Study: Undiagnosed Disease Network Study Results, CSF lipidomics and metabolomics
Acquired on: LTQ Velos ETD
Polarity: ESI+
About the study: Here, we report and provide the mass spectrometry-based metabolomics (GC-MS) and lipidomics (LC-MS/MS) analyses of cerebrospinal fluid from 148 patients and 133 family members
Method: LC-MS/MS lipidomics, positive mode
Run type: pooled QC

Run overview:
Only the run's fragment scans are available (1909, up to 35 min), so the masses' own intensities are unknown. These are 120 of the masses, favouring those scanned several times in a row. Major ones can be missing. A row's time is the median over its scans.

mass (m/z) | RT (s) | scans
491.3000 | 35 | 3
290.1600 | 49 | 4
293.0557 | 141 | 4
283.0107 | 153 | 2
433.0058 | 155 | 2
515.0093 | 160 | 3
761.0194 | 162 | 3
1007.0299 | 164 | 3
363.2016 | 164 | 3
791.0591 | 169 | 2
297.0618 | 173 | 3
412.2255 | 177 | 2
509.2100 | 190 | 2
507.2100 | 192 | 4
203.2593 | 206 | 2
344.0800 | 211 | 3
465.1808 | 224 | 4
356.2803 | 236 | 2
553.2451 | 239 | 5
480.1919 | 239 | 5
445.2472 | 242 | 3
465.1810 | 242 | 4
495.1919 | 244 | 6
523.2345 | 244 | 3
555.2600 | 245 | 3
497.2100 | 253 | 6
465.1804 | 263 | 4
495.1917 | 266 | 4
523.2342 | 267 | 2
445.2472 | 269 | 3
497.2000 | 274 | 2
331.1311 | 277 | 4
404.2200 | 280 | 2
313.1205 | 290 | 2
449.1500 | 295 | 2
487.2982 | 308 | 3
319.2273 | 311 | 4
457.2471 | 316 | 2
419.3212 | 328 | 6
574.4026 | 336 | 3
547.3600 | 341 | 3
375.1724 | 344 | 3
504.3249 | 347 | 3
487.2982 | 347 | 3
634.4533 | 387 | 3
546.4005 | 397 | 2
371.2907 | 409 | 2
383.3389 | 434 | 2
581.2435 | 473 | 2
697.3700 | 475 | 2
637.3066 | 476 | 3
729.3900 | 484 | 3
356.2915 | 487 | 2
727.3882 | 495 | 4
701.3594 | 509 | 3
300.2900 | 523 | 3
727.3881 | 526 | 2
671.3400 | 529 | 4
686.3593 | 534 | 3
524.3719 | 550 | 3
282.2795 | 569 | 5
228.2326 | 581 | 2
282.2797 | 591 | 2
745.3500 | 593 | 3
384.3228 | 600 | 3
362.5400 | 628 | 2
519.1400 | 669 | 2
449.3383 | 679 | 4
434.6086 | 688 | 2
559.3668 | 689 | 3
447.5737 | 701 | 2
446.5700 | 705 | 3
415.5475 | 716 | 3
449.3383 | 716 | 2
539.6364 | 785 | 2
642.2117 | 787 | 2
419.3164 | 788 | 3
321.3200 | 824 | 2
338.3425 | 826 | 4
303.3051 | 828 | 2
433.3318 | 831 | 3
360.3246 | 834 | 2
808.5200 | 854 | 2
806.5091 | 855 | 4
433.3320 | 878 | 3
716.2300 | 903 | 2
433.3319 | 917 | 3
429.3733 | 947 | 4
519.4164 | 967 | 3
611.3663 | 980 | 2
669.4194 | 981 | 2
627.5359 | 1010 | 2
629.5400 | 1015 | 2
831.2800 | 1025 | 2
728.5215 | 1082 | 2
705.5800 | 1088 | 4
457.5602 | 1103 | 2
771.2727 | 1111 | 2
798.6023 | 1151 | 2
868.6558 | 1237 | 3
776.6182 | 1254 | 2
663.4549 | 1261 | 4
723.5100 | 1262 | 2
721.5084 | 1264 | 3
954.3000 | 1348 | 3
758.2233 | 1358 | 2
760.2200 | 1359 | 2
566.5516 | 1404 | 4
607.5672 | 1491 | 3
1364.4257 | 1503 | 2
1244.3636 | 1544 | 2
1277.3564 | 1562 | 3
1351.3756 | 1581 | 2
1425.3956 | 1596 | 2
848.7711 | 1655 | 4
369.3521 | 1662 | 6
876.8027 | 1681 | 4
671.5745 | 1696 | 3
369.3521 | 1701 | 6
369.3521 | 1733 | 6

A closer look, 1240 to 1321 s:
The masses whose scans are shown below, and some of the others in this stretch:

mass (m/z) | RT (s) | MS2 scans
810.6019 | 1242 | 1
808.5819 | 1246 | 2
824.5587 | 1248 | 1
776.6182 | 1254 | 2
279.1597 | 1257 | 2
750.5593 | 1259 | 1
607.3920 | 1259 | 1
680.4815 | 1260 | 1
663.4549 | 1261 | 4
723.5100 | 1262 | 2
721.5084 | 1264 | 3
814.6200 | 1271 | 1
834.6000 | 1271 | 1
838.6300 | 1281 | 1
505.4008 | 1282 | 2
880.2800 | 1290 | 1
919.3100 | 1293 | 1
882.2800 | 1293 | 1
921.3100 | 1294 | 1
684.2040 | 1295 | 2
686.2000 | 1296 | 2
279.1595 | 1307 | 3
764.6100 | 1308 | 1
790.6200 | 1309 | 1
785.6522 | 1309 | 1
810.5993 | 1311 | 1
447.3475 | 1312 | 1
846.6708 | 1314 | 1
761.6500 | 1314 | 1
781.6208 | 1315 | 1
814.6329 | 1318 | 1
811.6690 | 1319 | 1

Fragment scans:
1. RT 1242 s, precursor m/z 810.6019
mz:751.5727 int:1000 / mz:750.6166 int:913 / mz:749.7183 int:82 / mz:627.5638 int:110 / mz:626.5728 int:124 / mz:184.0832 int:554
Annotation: Best ion formula, uncertain: C46H85NO8P+. This scan alone may not settle the call.

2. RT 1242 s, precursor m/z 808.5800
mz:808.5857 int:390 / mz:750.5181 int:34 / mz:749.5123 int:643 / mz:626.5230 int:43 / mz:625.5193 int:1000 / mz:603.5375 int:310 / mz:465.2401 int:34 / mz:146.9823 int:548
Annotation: Composition C44H84NNaO8P+; not identified further. Likely class: Glycerophospholipids.
Peaks: 146.9823: C2H5NaO4P+; 603.5375: C39H71O4+; 749.5123: C41H75NaO8P+; 808.5857: precursor

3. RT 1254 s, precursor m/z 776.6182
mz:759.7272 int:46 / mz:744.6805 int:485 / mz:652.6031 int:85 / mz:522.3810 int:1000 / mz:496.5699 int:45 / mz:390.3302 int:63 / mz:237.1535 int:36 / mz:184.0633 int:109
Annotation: Best ion formula, uncertain: C43H87NO8P+. This scan alone may not settle the call. Much of the strong signal is not assigned to this ion.

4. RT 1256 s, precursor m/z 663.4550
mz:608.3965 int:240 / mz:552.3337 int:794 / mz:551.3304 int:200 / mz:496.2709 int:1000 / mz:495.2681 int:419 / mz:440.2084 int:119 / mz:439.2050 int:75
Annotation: [M+H]+ of C42H63O4P, probably Tris(2,4-di-tert-butylphenyl)phosphate, CC(C)(C)c1ccc(OP(=O)(Oc2ccc(C(C)(C)C)cc2C(C)(C)C)Oc2ccc(C(C)(C)C)cc2C(C)(C)C)c(C(C)(C)C)c1.

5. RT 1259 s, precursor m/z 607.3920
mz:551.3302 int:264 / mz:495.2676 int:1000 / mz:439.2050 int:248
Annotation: Likely formula C38H55O4P ([M+H]+, ion C38H56O4P+).
Peaks: 439.2050: C26H32O4P+; 495.2676: C30H40O4P+; 551.3302: C34H48O4P+
Ranked candidates for C38H55O4P [M+H]+: CC(C)(C)c1ccc(OP(=O)(Oc2ccc(C(C)(C)C)cc2C(C)(C)C)Oc2ccc(C(C)(C)C)cc2C(C)(C)C)cc1 (in silico) (0.16); (2-tert-butylphenyl) bis(2,4-ditert-butylphenyl) phosphate, CC(C)(C)c1ccc(OP(=O)(Oc2ccccc2C(C)(C)C)Oc2ccc(C(C)(C)C)cc2C(C)(C)C)c(C(C)(C)C)c1 (0.04); other (0.80)

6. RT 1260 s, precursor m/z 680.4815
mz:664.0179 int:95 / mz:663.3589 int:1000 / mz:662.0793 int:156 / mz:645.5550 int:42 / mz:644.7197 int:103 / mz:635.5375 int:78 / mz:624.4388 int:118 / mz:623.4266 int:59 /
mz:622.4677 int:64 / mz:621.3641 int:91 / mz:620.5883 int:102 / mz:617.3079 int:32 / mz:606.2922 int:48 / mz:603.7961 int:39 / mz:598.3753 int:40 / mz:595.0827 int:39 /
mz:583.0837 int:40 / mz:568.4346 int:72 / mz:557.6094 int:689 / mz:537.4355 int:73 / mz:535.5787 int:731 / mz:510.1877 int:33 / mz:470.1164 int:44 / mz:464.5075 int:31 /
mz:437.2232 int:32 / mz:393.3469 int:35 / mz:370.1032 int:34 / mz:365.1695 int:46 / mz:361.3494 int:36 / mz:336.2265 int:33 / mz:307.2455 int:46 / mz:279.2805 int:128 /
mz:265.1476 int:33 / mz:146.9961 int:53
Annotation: Best ion formula, uncertain: C42H67NO4P+. This ion alone may not settle the call. Much of the strong signal is not assigned to this ion.

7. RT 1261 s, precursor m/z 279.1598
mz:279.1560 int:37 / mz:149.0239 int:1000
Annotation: Likely formula C16H22O4 ([M+H]+, ion C16H23O4+). Likely class: Benzene and substituted derivatives.
Peaks: 149.0239: C8H5O3+
Ranked candidates for C16H22O4 [M+H]+: Dibutyl phthalate, CCCCOC(=O)c1ccccc1C(=O)OCCCC (0.30); Octyl hydrogen phthalate, CCCCCCCCOC(=O)c1ccccc1C(=O)O (0.07); Diisobutyl phthalate, CC(C)COC(=O)c1ccccc1C(=O)OCC(C)C (0.06); other (0.57)

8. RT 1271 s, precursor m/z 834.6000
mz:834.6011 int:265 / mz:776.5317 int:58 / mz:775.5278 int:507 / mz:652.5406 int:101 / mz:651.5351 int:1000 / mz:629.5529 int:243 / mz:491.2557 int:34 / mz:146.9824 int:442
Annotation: Best ion formula, uncertain: C46H86NNaO8P+.
Peaks: 146.9824: C2H5NaO4P+; 629.5529: C41H73O4+; 775.5278: C43H77NaO8P+; 834.6011: precursor

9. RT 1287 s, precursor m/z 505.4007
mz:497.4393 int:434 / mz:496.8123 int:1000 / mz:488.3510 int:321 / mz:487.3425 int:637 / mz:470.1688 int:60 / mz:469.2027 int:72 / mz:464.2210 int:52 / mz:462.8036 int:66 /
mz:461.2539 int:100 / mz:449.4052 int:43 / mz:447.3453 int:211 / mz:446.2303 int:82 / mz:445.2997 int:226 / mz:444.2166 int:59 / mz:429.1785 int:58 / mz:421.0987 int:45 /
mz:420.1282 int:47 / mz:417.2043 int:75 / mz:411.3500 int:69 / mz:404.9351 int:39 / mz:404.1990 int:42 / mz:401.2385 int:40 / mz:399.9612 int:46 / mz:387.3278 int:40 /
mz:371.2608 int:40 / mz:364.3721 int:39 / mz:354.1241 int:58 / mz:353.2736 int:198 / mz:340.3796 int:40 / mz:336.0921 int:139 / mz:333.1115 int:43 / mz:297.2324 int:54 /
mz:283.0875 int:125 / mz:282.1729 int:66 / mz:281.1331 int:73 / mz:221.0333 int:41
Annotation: Best ion formula, uncertain: C30H53N2O4+. This scan alone may not settle the call. Much of the strong signal is not assigned to this ion.

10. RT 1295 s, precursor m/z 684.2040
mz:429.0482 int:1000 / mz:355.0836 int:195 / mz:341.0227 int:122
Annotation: Reads as siloxane background ion. This scan alone may not settle the call.

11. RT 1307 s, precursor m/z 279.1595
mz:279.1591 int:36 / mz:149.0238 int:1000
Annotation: Likely formula C16H22O4 ([M+H]+, ion C16H23O4+). Likely class: Benzene and substituted derivatives.
Peaks: 149.0238: C8H5O3+; 279.1591: precursor
Ranked candidates for C16H22O4 [M+H]+: Dibutyl phthalate, CCCCOC(=O)c1ccccc1C(=O)OCCCC (0.27); Octyl hydrogen phthalate, CCCCCCCCOC(=O)c1ccccc1C(=O)O (0.07); Diisobutyl phthalate, CC(C)COC(=O)c1ccccc1C(=O)OCC(C)C (0.07); other (0.59)

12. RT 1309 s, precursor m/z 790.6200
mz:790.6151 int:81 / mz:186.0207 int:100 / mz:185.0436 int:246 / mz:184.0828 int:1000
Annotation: Best ion formula, uncertain: C47H84NO8+.
Peaks: 184.0828: C5H14NO6+; 790.6151: precursor

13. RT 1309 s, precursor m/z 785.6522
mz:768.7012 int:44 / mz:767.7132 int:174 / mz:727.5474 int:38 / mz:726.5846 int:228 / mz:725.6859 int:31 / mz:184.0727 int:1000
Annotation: Best ion formula, uncertain: C45H90N2O6P+. This scan alone may not settle the call.

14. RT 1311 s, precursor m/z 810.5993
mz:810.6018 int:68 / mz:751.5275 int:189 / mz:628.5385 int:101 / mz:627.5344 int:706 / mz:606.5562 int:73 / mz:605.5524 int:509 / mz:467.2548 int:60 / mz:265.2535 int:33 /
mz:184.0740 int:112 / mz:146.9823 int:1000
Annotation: Composition C44H86NNaO8P+; not identified further. This scan alone may not settle the call.
Peaks: 146.9823: C2H5NaO4P+; 467.2548: C23H41NaO6P+; 605.5524: C39H73O4+; 751.5275: C41H77NaO8P+; 810.6018: precursor

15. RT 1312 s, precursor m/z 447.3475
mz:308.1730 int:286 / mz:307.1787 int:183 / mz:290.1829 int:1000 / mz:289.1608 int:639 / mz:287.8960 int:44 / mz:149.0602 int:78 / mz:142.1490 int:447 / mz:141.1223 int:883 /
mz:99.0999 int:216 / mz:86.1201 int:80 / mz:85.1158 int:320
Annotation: Best ion formula, uncertain: C28H47O4+. This scan alone may not settle the call. Much of the strong signal is not assigned to this ion.

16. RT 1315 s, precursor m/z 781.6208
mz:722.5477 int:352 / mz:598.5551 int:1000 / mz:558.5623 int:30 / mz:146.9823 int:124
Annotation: Likely formula C43H87N2O6P ([M+Na]+, ion C43H87N2NaO6P+).
Peaks: 146.9823: C2H5NaO4P+; 722.5477: C40H78NNaO6P+

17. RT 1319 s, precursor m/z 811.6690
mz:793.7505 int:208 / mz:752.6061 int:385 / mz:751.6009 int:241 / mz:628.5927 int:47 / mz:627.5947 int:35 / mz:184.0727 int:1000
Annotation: Lipid: SM 42:3;O2 (C47H91N2O6P, [M+H]+).
Peaks: 751.6009: C45H84O6P+

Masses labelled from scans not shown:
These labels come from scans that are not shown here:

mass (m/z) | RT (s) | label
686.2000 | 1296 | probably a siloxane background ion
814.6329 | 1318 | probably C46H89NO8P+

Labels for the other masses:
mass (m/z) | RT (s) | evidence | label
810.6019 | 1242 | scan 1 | tentatively C46H85NO8P+
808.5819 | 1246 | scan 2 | C44H84NNaO8P+
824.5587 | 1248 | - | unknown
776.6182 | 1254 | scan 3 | tentatively C43H87NO8P+ (the spectrum may be mixed)
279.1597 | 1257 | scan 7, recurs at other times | probably C16H22O4 [M+H]+ (perhaps background, or a peak's tail)
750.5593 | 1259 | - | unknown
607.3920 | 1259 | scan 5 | probably C38H55O4P [M+H]+
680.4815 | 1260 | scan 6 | tentatively C42H67NO4P+ (the spectrum may be mixed)
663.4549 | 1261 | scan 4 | likely Tris(2,4-di-tert-butylphenyl)phosphate, C42H63O4P [M+H]+, usually a lab contaminant
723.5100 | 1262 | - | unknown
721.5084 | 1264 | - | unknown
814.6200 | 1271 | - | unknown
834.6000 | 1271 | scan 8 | tentatively C46H86NNaO8P+
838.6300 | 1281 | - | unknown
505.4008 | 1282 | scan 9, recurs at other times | tentatively C30H53N2O4+ (the spectrum may be mixed) (perhaps background, or a peak's tail)
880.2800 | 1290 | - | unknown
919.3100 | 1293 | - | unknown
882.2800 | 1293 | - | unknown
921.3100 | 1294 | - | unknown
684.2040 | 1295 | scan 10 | probably a siloxane background ion
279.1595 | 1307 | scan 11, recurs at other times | probably C16H22O4 [M+H]+ (perhaps background, or a peak's tail)
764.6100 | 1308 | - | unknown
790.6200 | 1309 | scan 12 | tentatively C47H84NO8+
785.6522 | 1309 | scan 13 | tentatively C45H90N2O6P+
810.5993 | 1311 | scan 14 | probably C44H86NNaO8P+
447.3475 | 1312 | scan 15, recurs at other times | tentatively C28H47O4+ (the spectrum may be mixed) (perhaps background, or a peak's tail)
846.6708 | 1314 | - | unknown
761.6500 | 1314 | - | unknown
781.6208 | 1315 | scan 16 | probably C43H87N2O6P [M+Na]+
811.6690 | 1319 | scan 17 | SM 42:3;O2, C47H91N2O6P [M+H]+